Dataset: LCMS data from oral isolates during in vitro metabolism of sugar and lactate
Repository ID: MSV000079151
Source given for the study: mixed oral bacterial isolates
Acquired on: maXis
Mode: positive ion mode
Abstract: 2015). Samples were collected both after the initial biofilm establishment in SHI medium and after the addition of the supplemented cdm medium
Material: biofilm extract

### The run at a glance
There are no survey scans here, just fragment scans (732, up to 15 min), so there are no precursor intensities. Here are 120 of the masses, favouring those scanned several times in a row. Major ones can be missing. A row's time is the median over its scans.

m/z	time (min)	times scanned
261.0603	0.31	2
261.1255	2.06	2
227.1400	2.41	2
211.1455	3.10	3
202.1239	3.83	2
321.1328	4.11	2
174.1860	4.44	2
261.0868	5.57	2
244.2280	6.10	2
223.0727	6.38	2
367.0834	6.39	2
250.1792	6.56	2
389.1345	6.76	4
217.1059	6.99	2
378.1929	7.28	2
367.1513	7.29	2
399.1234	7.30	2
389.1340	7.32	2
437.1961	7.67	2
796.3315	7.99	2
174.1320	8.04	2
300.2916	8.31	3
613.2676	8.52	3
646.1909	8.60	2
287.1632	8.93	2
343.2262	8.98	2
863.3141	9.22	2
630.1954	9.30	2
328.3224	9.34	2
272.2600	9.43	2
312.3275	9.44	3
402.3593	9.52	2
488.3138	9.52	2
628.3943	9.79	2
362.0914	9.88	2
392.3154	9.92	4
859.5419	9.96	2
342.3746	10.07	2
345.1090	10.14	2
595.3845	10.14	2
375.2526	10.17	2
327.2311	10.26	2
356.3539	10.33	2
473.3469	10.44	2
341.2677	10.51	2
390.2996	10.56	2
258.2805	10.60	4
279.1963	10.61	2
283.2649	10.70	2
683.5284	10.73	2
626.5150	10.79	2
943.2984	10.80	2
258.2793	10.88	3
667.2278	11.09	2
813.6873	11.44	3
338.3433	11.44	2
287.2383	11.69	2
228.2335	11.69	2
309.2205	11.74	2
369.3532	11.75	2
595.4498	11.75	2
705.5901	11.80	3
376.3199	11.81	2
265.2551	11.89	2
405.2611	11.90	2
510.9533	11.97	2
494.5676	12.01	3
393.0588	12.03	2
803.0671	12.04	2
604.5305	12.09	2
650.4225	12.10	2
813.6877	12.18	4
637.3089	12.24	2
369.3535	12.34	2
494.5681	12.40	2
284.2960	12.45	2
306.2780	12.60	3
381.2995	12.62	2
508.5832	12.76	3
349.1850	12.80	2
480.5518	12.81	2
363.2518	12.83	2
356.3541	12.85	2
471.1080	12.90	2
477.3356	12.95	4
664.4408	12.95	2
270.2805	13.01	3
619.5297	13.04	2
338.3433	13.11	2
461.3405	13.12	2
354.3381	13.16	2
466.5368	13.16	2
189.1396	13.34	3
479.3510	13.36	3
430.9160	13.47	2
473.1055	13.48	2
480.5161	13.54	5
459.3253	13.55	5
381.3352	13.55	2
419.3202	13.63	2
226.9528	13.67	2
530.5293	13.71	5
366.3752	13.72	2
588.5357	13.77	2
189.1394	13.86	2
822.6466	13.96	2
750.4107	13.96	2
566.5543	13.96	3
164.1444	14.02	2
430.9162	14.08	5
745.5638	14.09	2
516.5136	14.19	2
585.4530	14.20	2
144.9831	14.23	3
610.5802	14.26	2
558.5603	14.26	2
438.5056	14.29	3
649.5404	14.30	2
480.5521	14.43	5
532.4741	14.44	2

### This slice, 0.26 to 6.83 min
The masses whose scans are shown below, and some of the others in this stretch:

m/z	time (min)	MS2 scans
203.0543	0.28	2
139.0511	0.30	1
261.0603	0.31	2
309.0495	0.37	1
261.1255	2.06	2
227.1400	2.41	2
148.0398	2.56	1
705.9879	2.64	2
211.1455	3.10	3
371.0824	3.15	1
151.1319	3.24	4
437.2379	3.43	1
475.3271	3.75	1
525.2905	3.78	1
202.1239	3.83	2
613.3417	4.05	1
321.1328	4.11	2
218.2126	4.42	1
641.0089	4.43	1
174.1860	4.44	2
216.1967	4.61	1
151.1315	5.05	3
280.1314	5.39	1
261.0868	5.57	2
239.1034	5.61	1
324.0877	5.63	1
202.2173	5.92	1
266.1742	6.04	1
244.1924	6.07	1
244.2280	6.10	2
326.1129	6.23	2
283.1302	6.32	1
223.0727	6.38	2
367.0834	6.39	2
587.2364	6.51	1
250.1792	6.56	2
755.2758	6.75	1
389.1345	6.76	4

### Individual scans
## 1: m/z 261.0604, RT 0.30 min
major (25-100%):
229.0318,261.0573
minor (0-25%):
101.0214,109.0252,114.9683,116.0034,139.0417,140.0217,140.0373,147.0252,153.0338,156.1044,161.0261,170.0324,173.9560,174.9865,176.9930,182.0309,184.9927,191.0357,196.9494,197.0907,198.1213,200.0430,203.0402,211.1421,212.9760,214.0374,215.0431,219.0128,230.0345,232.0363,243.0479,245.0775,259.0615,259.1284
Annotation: Mass differences fit H2O to 243.0479, CH4O to 229.0318, C3H6 to 219.0128. Tentative formulas, best first: C9H10N4NaO4+, score 0.09.

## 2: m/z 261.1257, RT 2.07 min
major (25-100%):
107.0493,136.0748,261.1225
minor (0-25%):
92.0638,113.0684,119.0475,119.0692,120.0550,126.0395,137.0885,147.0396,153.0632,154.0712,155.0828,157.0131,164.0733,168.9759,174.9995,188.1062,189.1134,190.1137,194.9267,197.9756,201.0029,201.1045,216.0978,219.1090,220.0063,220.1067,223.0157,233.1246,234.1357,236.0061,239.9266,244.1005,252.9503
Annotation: [M+H]+ of C14H16N2O3; a weak lead is cyclo(tyrosyl-prolyl), O=C1NC(Cc2ccc(O)cc2)C(=O)N2CCCC12 or something close to it.

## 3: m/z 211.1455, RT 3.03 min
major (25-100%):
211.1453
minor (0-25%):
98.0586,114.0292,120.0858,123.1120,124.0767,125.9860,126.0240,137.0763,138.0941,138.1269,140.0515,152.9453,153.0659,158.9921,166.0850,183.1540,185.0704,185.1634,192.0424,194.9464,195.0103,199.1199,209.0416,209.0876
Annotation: Ion formula probably C11H19N2O2+. A better scan would help confirm this.

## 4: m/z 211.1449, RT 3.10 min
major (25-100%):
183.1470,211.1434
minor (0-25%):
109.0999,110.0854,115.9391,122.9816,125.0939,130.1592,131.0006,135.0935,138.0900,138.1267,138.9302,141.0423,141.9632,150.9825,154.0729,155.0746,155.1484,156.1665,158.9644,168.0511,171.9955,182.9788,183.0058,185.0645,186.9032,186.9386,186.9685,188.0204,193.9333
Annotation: Ion formula probably C11H19N2O2+.

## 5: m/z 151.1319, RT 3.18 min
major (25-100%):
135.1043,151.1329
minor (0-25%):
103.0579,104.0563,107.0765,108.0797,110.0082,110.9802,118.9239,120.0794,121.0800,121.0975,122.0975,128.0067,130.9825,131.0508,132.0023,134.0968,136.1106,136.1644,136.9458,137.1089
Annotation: Not annotated.

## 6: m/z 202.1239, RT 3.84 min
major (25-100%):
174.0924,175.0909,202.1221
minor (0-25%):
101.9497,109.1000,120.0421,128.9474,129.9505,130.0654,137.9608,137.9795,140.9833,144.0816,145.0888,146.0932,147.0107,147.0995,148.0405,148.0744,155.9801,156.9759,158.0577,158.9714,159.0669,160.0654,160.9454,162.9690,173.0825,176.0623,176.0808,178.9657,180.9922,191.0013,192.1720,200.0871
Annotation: Likely formula C13H15NO ([M+H]+, ion C13H16NO+).
Chance of each structure for C13H15NO [M+H]+: 6-ethoxy-2,4-dimethylquinoline, CCOc1ccc2nc(C)cc(C)c2c1: 19% | other: 81%
Peak assignments: 109.1000 C8H13+ (C5H3NO lost) | 130.0654 C9H8N+ (C4H8O lost) | 144.0816 C10H10N+ (C3H6O lost) | 148.0744 C9H10NO+ (C4H6 lost) | 174.0924 C11H12NO+ (C2H4 lost) | 202.1221 precursor

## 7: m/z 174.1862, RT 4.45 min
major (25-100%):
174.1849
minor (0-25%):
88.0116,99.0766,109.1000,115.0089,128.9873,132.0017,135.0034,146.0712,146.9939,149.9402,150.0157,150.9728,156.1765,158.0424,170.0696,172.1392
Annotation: Ion formula probably C10H24NO+. A better scan would help confirm this.

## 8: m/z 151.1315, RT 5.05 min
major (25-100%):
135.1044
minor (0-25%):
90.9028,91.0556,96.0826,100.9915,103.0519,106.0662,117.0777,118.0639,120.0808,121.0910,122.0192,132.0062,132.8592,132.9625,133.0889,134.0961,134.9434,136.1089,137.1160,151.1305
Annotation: Ion formula probably C10H16N+. The selected precursor is its M+1 isotope peak.

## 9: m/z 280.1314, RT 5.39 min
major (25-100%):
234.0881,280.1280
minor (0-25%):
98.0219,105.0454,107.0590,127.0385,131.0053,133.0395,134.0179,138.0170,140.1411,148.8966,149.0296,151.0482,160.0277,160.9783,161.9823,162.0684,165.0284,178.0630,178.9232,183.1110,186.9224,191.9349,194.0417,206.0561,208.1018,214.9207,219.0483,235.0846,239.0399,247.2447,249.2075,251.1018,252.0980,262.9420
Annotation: Mass differences fit C2H4 to 252.0980, C2H6O to 234.0881. Tentative formulas, best first: C11H23NO5P+, score 0.21; C13H18N3O4+, score 0.17.

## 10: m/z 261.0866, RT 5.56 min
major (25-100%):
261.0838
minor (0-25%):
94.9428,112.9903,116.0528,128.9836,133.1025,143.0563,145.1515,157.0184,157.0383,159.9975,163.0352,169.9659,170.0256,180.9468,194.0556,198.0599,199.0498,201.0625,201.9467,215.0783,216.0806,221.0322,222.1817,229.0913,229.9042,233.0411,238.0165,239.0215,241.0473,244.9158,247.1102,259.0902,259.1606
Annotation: Ion formula probably C11H14N2NaO4+. This ion alone may not settle the call.

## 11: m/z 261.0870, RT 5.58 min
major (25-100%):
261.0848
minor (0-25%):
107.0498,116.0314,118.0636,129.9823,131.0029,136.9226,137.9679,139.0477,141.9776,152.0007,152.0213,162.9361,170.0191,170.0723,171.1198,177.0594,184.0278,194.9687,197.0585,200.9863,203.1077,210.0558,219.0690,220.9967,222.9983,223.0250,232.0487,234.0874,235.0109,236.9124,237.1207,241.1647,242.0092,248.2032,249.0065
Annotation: Ion formula probably C11H14N2NaO4+. This ion alone may not settle the call.

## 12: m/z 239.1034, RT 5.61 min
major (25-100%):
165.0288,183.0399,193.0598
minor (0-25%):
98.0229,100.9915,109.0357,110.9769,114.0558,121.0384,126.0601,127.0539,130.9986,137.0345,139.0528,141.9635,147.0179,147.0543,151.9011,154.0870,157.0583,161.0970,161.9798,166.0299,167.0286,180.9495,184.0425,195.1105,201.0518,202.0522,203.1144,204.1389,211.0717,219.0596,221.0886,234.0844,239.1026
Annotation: Ion formula probably C11H15N2O4+.
Chance of each structure for C11H14N2O4 [M+H]+: diethyl 6-methylpyridazine-3,4-dicarboxylate, CCOC(=O)c1cc(C)nnc1C(=O)OCC: 11% | diethyl 5-aminopyridine-3,4-dicarboxylate, CCOC(=O)c1cncc(N)c1C(=O)OCC: 6% | diethyl 4-aminopyridine-3,5-dicarboxylate, CCOC(=O)c1cncc(C(=O)OCC)c1N: 4% | other: 79%
Peak assignments: 98.0229 C4H4NO2+ | 114.0558 C5H8NO2+ | 121.0384 C6H5N2O+ | 127.0539 C10H7+ | 137.0345 C6H5N2O2+ | 147.0543 C8H7N2O+ (C3H8O3 lost) | 154.0870 C8H12NO2+ (C3H3NO2 lost) | 165.0288 C7H5N2O3+ (C4H10O lost) | 183.0399 C7H7N2O4+ (C4H8 lost) | 193.0598 C9H9N2O3+ (C2H6O lost) | 195.1105 C10H15N2O2+ (CO2 lost) | 211.0717 C9H11N2O4+ (C2H4 lost) | 239.1026 precursor

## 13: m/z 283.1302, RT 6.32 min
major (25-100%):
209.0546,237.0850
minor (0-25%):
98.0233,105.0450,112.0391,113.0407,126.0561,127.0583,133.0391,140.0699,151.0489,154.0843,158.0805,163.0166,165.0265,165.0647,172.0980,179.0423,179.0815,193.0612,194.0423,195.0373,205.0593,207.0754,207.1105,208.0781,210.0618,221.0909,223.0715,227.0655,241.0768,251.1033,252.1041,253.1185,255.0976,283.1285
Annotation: Mass differences fit CH4O to 251.1033, C2H6O to 237.0850, C4H8 to 227.0655, C5H7NO3 to 154.0843. Tentative formulas, best first: C13H19N2O5+, score 0.35.

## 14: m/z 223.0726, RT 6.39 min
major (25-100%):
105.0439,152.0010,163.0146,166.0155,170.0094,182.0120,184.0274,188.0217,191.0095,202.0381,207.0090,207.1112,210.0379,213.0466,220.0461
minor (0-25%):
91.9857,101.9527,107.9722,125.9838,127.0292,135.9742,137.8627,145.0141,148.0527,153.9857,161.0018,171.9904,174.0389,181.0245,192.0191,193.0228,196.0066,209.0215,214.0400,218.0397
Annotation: Mass differences fit C3H6 to 181.0245. Tentative formulas, best first: C10H11N2O4+, score 0.46.

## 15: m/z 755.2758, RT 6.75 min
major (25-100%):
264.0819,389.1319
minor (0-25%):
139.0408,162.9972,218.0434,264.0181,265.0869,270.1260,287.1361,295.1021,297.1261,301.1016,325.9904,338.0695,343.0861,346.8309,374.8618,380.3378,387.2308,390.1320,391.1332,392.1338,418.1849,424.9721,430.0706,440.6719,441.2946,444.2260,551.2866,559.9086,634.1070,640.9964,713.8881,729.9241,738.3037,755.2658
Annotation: Tentative formulas, best first: C35H47O18+, score 0.22.

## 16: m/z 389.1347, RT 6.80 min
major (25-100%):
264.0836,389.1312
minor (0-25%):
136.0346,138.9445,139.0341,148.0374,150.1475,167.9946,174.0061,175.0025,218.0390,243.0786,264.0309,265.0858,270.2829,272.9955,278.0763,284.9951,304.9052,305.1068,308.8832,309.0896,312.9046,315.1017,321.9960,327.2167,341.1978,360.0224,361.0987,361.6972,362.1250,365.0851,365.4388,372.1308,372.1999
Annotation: Tentative formulas, best first: C19H21N2O7+, score 0.20.

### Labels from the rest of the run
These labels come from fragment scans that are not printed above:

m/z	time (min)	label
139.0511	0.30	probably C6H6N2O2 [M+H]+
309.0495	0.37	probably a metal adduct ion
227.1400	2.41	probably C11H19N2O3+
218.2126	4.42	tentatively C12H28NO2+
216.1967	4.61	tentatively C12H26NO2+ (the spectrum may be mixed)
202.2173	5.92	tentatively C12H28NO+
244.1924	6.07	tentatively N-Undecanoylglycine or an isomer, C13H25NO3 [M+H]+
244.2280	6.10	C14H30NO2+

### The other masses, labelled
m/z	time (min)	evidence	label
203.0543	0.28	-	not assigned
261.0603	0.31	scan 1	not assigned
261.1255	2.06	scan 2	tentatively cyclo(tyrosyl-prolyl) or an isomer, C14H16N2O3 [M+H]+
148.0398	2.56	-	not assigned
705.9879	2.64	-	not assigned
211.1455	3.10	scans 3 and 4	tentatively C11H19N2O2+
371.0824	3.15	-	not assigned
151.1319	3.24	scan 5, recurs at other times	not assigned (perhaps background, or a peak's tail)
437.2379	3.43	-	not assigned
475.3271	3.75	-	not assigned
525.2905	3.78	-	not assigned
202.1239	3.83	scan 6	probably C13H15NO [M+H]+
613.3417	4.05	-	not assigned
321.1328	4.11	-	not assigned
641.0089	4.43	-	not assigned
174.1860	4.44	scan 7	tentatively C10H24NO+
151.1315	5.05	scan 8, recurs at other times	perhaps an isotope peak of C10H16N+ (perhaps background, or a peak's tail)
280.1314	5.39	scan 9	not assigned
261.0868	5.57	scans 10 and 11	tentatively C11H14N2NaO4+
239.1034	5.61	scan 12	tentatively C11H15N2O4+
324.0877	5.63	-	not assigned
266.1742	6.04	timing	probably [M+Na]+ of the molecule that gives 244.1924 (tentatively N-Undecanoylglycine or an isomer)
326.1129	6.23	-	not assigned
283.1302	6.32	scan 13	not assigned
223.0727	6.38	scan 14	not assigned
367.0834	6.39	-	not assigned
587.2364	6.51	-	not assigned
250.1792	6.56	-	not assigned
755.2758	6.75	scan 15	not assigned
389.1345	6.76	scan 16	not assigned

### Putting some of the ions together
- At 6.07 min, 2 masses probably come from one molecule, tentatively N-Undecanoylglycine or an isomer (C13H25NO3): 244.1924 [M+H]+ and 266.1742 [M+Na]+.